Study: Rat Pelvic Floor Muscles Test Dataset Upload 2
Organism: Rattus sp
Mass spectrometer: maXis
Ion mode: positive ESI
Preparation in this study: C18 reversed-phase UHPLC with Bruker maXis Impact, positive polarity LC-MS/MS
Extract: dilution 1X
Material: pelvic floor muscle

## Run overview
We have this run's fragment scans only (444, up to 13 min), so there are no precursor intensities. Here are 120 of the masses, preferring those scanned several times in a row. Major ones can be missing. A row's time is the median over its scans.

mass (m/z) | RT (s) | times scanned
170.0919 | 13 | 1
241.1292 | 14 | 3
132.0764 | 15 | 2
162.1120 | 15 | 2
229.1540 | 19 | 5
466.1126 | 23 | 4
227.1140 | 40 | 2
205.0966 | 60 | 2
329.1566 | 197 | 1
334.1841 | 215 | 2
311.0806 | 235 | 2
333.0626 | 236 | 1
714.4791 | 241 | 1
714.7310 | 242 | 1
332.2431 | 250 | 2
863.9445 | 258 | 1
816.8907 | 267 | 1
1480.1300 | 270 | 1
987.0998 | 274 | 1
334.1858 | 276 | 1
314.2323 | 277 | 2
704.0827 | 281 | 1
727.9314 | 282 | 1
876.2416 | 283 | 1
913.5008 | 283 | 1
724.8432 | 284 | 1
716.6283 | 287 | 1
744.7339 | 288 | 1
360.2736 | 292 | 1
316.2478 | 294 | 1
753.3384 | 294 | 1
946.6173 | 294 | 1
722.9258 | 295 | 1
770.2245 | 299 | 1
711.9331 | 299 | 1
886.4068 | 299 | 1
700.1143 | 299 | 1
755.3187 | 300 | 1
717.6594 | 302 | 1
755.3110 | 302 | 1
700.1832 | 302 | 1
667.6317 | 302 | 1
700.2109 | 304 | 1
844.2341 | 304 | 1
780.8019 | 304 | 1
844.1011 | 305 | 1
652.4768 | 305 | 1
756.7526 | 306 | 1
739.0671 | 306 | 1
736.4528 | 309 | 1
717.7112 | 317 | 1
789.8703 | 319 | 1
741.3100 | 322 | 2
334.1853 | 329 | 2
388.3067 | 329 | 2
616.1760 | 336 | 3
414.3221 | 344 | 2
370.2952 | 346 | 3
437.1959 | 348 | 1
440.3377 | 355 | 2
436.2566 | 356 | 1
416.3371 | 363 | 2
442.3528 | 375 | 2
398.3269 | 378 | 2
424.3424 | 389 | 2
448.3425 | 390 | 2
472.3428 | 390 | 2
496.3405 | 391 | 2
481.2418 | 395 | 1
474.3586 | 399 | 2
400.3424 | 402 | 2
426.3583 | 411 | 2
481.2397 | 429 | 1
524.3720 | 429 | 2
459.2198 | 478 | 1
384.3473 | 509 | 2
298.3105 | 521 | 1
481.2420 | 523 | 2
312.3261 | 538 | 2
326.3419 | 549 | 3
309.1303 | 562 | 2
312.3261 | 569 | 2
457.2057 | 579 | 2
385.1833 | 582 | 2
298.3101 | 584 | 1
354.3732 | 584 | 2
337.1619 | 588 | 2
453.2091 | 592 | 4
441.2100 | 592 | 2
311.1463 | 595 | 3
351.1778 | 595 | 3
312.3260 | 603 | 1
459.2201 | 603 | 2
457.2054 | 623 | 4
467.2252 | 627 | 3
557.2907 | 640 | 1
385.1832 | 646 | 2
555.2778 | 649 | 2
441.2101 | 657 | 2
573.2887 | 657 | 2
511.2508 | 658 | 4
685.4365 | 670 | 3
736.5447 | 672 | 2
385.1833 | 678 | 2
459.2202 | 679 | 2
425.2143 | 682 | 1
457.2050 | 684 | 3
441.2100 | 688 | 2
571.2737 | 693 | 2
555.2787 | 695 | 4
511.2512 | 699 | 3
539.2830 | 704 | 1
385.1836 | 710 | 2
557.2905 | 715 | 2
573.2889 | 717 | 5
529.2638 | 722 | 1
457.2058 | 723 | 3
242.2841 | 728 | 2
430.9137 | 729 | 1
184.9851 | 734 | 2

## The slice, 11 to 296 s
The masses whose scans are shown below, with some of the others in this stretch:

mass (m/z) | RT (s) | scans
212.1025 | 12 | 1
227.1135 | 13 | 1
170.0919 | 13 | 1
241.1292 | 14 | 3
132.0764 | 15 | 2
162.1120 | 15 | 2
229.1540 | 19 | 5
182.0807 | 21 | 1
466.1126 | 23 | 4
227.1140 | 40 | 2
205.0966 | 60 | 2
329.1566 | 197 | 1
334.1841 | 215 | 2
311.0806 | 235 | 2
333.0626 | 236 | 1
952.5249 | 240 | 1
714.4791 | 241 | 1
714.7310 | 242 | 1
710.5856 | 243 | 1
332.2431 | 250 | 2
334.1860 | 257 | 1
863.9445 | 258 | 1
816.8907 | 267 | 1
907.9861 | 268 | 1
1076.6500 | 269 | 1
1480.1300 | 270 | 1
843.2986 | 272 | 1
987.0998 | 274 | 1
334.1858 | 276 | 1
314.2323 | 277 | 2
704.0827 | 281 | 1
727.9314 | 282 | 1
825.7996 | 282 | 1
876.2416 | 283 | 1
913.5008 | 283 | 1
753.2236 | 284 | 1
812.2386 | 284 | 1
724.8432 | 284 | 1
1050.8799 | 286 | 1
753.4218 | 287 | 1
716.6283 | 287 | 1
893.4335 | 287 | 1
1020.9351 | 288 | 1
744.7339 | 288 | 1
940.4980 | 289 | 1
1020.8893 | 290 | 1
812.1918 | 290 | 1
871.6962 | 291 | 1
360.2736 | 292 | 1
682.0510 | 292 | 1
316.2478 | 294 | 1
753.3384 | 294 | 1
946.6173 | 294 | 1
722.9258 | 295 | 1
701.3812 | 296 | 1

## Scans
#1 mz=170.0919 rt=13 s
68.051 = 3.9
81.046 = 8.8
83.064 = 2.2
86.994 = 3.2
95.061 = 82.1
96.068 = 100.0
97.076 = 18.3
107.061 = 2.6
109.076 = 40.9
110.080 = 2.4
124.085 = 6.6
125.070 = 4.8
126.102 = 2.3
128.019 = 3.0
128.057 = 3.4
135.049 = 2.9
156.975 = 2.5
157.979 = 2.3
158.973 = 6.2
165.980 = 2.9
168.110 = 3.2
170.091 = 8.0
[M+H]+, C7H11N3O2, OC(=O)C(N)Cc1cncn1C, 3-methylhistidine [level 2] The isomer 1-Methyl-L-histidine (Cn1cnc(CC(N)C(=O)O)c1) fits about as well.
Assigned peaks: m/z 81.046 C4H5N2+ (loss of C3H7NO2) | m/z 95.061 C5H7N2+ (loss of C2H5NO2) | m/z 97.076 C5H9N2+ (loss of C2H3NO2) | m/z 109.076 C6H9N2+ (loss of CH3NO2) | m/z 126.102 C6H12N3+ (loss of CO2) | m/z 170.091 precursor

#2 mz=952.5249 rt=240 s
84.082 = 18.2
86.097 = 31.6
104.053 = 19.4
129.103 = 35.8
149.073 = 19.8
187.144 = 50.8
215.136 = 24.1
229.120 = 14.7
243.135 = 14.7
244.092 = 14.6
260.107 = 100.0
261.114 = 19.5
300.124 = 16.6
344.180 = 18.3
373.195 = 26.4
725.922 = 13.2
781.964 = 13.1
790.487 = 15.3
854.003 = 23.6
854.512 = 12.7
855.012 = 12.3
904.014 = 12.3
Small ions: 129.103 C6H13N2O+, 86.097 C5H12N+.

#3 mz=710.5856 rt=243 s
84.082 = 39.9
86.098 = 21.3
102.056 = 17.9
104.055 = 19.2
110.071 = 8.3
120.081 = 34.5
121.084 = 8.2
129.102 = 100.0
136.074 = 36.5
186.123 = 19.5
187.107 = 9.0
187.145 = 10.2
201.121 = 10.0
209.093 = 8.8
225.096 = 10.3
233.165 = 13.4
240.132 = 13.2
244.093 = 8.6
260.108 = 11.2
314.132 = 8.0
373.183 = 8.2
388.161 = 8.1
Small ions: 120.081 C8H10N+, 110.071 C5H8N3+.

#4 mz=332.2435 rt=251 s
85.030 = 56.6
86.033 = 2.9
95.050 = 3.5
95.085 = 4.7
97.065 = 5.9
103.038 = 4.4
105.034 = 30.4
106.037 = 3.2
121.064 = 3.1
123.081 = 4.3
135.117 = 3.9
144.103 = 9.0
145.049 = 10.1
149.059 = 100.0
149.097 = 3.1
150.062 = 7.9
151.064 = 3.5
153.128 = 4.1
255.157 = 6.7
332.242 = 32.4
Fragments are those of a acylcarnitine. Mass fits CAR 10:0;O, C17H33NO5, as [M+H]+.
Assigned peaks: m/z 95.085 C7H11+ | m/z 97.065 C6H9O+ | m/z 103.038 C4H7O3+ | m/z 105.034 C7H5O+ | m/z 123.081 C8H11O+ | m/z 145.049 C6H9O4+ | m/z 149.059 C9H9O2+ | m/z 153.128 C10H17O+ | m/z 332.242 precursor

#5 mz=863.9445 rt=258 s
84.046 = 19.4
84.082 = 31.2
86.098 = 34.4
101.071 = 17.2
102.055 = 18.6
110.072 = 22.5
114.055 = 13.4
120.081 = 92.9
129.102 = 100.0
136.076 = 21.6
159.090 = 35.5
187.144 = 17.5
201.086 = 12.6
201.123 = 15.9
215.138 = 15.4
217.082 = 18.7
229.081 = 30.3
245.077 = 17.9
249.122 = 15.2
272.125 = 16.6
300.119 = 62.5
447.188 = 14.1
Small ions: 136.076 C8H10NO+, 129.102 C6H13N2O+, 120.081 C8H10N+, 114.055 C5H8NO2+, 102.055 C4H8NO2+, 101.071 C4H9N2O+.

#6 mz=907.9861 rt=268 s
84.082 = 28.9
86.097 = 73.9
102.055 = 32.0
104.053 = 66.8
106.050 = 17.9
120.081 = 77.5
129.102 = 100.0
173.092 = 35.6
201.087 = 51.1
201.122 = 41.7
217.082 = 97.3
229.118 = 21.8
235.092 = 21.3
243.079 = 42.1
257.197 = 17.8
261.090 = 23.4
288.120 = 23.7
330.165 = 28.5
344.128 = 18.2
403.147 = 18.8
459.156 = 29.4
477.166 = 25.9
Small ions: 173.092 C7H13N2O3+, 129.102 C6H13N2O+, 120.081 C8H10N+, 106.050 C3H8NO3+, 102.055 C4H8NO2+.

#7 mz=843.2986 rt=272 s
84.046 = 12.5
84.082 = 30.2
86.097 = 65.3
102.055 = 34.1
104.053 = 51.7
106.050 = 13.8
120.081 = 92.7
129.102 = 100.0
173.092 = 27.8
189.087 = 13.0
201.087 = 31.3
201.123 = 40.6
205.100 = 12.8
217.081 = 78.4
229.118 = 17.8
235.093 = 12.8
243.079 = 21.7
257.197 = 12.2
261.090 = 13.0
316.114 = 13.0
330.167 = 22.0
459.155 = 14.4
Small ions: 173.092 C7H13N2O3+, 120.081 C8H10N+, 106.050 C3H8NO3+, 102.055 C4H8NO2+.

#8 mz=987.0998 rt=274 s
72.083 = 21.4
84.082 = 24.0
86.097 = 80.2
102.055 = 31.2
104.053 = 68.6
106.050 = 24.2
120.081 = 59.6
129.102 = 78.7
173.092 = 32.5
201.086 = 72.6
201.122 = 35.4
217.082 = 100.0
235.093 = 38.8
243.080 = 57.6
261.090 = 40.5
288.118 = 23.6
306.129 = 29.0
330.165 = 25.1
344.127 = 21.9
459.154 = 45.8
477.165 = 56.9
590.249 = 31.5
Small ions: 173.092 C7H13N2O3+, 129.102 C6H13N2O+, 120.081 C8H10N+, 106.050 C3H8NO3+, 102.055 C4H8NO2+, 86.097 C5H12N+.

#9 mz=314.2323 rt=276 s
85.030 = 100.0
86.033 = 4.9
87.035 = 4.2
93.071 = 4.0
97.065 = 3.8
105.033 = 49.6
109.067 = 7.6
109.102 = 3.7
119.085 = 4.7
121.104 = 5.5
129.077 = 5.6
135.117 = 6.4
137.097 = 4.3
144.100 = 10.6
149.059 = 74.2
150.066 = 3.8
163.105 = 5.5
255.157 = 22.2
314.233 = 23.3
Lipid: CAR 10:1 (C17H31NO4, [M+H]+).
Assigned peaks: m/z 105.033 C7H5O+ | m/z 119.085 C9H11+ | m/z 135.117 C10H15+ | m/z 137.097 C9H13O+ | m/z 149.059 C9H9O2+ | m/z 314.233 precursor

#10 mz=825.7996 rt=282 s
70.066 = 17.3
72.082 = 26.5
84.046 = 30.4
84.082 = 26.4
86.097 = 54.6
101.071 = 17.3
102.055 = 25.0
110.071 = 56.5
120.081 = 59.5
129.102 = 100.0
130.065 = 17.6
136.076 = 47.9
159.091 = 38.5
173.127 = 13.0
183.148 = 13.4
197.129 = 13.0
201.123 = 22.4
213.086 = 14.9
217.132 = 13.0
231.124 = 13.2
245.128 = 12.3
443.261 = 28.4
Small ions: 159.091 C10H11N2+, 136.076 C8H10NO+, 130.065 C9H8N+, 129.102 C6H13N2O+, 120.081 C8H10N+, 110.071 C5H8N3+, 102.055 C4H8NO2+, 101.071 C4H9N2O+.

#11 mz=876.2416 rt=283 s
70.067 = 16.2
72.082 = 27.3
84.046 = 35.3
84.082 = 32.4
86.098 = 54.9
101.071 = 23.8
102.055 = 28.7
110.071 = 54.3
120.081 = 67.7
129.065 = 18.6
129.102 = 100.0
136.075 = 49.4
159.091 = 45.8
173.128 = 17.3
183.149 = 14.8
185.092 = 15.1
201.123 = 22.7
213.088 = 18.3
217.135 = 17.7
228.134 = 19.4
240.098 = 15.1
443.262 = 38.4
Small ions: 159.091 C10H11N2+, 129.065 C5H9N2O2+, 120.081 C8H10N+, 110.071 C5H8N3+, 102.055 C4H8NO2+, 101.071 C4H9N2O+.

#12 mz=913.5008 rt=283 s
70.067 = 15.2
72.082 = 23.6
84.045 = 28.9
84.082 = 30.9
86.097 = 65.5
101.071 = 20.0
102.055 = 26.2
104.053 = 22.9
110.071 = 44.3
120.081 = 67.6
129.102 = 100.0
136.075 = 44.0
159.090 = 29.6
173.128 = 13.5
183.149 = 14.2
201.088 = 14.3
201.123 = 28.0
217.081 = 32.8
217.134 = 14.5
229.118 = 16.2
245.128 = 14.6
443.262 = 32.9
Small ions: 129.102 C6H13N2O+, 120.081 C8H10N+, 110.071 C5H8N3+, 102.055 C4H8NO2+, 101.071 C4H9N2O+.

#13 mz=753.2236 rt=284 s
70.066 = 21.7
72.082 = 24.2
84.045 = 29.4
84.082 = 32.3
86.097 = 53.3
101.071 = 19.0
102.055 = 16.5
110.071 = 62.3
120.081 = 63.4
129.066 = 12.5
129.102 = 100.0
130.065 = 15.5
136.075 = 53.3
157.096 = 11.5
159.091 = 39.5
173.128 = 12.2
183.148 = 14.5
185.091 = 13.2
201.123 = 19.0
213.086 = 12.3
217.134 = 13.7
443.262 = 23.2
Small ions: 159.091 C10H11N2+, 130.065 C9H8N+, 129.102 C6H13N2O+, 129.066 C5H9N2O2+, 120.081 C8H10N+, 110.071 C5H8N3+, 102.055 C4H8NO2+, 101.071 C4H9N2O+, 84.045 C4H6NO+.

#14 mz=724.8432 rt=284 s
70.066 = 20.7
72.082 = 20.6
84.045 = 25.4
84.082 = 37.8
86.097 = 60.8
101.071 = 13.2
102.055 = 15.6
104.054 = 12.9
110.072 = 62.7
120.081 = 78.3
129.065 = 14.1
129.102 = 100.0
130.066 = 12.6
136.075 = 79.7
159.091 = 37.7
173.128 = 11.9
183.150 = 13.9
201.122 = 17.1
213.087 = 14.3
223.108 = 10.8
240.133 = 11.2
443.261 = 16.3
Small ions: 159.091 C10H11N2+, 129.065 C5H9N2O2+, 120.081 C8H10N+, 102.055 C4H8NO2+, 101.071 C4H9N2O+, 84.045 C4H6NO+.

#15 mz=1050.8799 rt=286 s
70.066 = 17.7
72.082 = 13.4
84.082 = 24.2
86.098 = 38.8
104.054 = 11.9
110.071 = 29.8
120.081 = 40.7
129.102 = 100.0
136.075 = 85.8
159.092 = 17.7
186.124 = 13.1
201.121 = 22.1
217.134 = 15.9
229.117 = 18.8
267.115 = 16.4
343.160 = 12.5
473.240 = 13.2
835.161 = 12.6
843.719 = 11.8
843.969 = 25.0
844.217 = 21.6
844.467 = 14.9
Small ions: 159.092 C10H11N2+, 136.075 C8H10NO+, 120.081 C8H10N+, 110.071 C5H8N3+.

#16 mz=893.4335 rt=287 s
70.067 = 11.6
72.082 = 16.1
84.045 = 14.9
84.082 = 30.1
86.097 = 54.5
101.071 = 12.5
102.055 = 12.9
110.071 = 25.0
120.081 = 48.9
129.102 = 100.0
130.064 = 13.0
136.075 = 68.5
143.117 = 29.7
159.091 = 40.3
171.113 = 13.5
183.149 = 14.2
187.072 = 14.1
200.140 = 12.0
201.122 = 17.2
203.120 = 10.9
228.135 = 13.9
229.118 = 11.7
Small ions: 171.113 C8H15N2O2+, 159.091 C10H11N2+, 129.102 C6H13N2O+, 120.081 C8H10N+, 110.071 C5H8N3+, 102.055 C4H8NO2+, 101.071 C4H9N2O+, 84.045 C4H6NO+.

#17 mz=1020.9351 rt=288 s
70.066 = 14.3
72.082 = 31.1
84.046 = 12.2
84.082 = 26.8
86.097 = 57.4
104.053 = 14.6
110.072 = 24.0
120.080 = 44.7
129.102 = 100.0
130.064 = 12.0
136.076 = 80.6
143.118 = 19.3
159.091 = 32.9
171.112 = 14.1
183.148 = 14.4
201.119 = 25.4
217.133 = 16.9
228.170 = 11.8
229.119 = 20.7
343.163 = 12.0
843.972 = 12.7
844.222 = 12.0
Small ions: 159.091 C10H11N2+, 143.118 C7H15N2O+, 136.076 C8H10NO+, 129.102 C6H13N2O+, 120.080 C8H10N+, 86.097 C5H12N+, 70.066 C4H8N+.

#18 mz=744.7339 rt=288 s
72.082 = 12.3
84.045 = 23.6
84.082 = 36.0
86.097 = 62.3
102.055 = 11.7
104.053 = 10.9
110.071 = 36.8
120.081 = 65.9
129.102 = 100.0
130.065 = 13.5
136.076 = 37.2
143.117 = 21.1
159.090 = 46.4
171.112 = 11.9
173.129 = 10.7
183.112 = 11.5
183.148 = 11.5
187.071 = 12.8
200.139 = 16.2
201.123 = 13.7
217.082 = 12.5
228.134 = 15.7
Small ions: 136.076 C8H10NO+, 130.065 C9H8N+, 129.102 C6H13N2O+, 120.081 C8H10N+, 110.071 C5H8N3+, 102.055 C4H8NO2+.

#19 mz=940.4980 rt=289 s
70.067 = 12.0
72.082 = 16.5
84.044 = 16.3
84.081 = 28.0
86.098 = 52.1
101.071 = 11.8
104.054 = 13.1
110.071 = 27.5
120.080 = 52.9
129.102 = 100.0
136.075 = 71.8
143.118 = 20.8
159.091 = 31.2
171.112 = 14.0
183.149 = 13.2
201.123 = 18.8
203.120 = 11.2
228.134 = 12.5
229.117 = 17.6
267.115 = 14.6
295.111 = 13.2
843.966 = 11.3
Small ions: 143.118 C7H15N2O+, 136.075 C8H10NO+, 129.102 C6H13N2O+, 120.080 C8H10N+, 110.071 C5H8N3+, 101.071 C4H9N2O+, 84.081 C5H10N+, 84.044 C4H6NO+.

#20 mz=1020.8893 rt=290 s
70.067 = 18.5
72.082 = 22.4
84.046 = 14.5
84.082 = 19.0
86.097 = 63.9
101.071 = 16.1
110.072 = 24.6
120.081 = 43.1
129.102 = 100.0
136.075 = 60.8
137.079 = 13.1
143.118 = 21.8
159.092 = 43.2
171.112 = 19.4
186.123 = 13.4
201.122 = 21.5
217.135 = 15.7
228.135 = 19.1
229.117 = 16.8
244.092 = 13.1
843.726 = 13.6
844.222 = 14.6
Small ions: 159.092 C10H11N2+, 143.118 C7H15N2O+, 129.102 C6H13N2O+, 120.081 C8H10N+, 101.071 C4H9N2O+, 86.097 C5H12N+.

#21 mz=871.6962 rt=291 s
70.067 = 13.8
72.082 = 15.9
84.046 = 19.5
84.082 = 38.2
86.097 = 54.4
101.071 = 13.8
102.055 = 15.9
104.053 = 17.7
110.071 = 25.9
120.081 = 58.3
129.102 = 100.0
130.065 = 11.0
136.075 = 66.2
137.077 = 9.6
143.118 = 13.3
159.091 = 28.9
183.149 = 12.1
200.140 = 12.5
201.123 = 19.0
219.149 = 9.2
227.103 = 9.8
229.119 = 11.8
Small ions: 159.091 C10H11N2+, 143.118 C7H15N2O+, 130.065 C9H8N+, 129.102 C6H13N2O+, 120.081 C8H10N+, 110.071 C5H8N3+, 102.055 C4H8NO2+, 101.071 C4H9N2O+.

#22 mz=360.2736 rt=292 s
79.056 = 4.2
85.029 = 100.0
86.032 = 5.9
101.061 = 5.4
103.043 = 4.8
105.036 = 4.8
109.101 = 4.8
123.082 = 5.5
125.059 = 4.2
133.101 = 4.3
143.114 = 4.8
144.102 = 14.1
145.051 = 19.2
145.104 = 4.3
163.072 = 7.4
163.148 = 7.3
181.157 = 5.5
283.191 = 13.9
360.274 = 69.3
Lipid: CAR 12:0;O (C19H37NO5, [M+H]+). Only the carbons, unsaturation and extra oxygens of the chain are known.
Assigned peaks: m/z 85.029 C4H5O2+ | m/z 101.061 C5H9O2+ | m/z 109.101 C8H13+ | m/z 125.059 C7H9O2+ | m/z 133.101 C10H13+ | m/z 144.102 C7H14NO2+ | m/z 163.148 C12H19+ | m/z 283.191 C16H27O4+ | m/z 360.274 precursor

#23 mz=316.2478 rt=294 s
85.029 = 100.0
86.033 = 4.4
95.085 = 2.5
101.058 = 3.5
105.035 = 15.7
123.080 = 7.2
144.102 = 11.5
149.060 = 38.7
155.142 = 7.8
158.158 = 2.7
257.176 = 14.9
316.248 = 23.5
Lipid: CAR 10:0 (C17H33NO4, [M+H]+).
Assigned peaks: m/z 85.029 C4H5O2+ | m/z 123.080 C8H11O+ | m/z 144.102 C7H14NO2+ | m/z 149.060 C9H9O2+ | m/z 316.248 precursor

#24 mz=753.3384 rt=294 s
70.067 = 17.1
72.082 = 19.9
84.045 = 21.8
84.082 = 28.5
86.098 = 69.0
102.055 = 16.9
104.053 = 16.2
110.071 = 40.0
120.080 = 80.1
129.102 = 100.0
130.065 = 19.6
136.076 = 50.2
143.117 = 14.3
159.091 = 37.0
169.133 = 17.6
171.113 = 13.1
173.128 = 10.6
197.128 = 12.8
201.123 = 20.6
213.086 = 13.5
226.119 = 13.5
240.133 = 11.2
Small ions: 171.113 C8H15N2O2+, 159.091 C10H11N2+, 136.076 C8H10NO+, 130.065 C9H8N+, 129.102 C6H13N2O+, 120.080 C8H10N+, 110.071 C5H8N3+, 102.055 C4H8NO2+, 84.045 C4H6NO+.

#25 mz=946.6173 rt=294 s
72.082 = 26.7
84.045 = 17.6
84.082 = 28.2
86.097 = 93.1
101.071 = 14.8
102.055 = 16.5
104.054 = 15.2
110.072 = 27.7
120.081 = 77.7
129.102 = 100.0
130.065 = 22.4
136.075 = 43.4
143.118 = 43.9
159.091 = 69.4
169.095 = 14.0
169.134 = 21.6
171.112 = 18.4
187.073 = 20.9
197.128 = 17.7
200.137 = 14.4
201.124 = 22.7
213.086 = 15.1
Small ions: 169.134 C9H17N2O+, 159.091 C10H11N2+, 143.118 C7H15N2O+, 136.075 C8H10NO+, 130.065 C9H8N+, 120.081 C8H10N+, 102.055 C4H8NO2+, 101.071 C4H9N2O+, 84.045 C4H6NO+.

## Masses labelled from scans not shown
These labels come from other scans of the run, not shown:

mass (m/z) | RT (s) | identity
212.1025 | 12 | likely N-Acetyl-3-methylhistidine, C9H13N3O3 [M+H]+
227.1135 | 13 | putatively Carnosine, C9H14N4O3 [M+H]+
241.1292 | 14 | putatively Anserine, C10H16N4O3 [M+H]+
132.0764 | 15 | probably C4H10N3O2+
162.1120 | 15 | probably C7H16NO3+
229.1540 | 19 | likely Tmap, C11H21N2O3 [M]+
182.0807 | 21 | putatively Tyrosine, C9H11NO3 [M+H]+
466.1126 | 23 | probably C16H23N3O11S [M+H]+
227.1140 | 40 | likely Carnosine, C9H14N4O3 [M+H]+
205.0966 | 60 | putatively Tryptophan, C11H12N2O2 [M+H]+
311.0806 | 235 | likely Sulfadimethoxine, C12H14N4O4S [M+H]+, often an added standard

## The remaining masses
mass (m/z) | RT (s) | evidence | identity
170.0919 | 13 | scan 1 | putatively 3-methylhistidine or an isomer, C7H11N3O2 [M+H]+
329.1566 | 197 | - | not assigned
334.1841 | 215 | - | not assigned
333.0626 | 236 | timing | probably [M+Na]+ of the molecule that gives 311.0806 (likely Sulfadimethoxine), often an added standard
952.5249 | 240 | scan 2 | not assigned
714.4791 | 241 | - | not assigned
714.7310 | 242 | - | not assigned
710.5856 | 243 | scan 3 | not assigned
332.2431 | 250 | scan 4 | CAR 10:0;O, C17H33NO5 [M+H]+
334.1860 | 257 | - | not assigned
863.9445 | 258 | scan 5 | not assigned
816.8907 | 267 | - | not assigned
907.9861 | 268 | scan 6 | not assigned
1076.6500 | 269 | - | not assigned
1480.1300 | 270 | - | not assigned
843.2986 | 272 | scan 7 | not assigned
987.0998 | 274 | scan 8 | not assigned
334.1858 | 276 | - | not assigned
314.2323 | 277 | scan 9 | CAR 10:1, C17H31NO4 [M+H]+
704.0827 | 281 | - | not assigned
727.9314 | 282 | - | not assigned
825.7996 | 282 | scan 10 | not assigned
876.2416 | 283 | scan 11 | not assigned
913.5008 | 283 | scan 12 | not assigned
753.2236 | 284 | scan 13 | not assigned
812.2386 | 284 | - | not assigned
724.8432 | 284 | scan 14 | not assigned
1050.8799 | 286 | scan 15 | not assigned
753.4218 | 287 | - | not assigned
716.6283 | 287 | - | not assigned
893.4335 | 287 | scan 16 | not assigned
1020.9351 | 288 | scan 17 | not assigned
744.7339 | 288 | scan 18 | not assigned
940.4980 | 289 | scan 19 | not assigned
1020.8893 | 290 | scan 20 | not assigned
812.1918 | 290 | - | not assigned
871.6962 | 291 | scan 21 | not assigned
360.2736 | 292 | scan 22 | CAR 12:0;O, C19H37NO5 [M+H]+
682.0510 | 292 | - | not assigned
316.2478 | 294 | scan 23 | CAR 10:0, C17H33NO4 [M+H]+
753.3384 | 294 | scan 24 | not assigned
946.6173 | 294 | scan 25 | not assigned
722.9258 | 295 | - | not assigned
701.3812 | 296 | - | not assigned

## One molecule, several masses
- At 235 s, 2 masses probably come from one molecule, likely Sulfadimethoxine (C12H14N4O4S), often an added standard: 311.0806 [M+H]+ and 333.0626 [M+Na]+.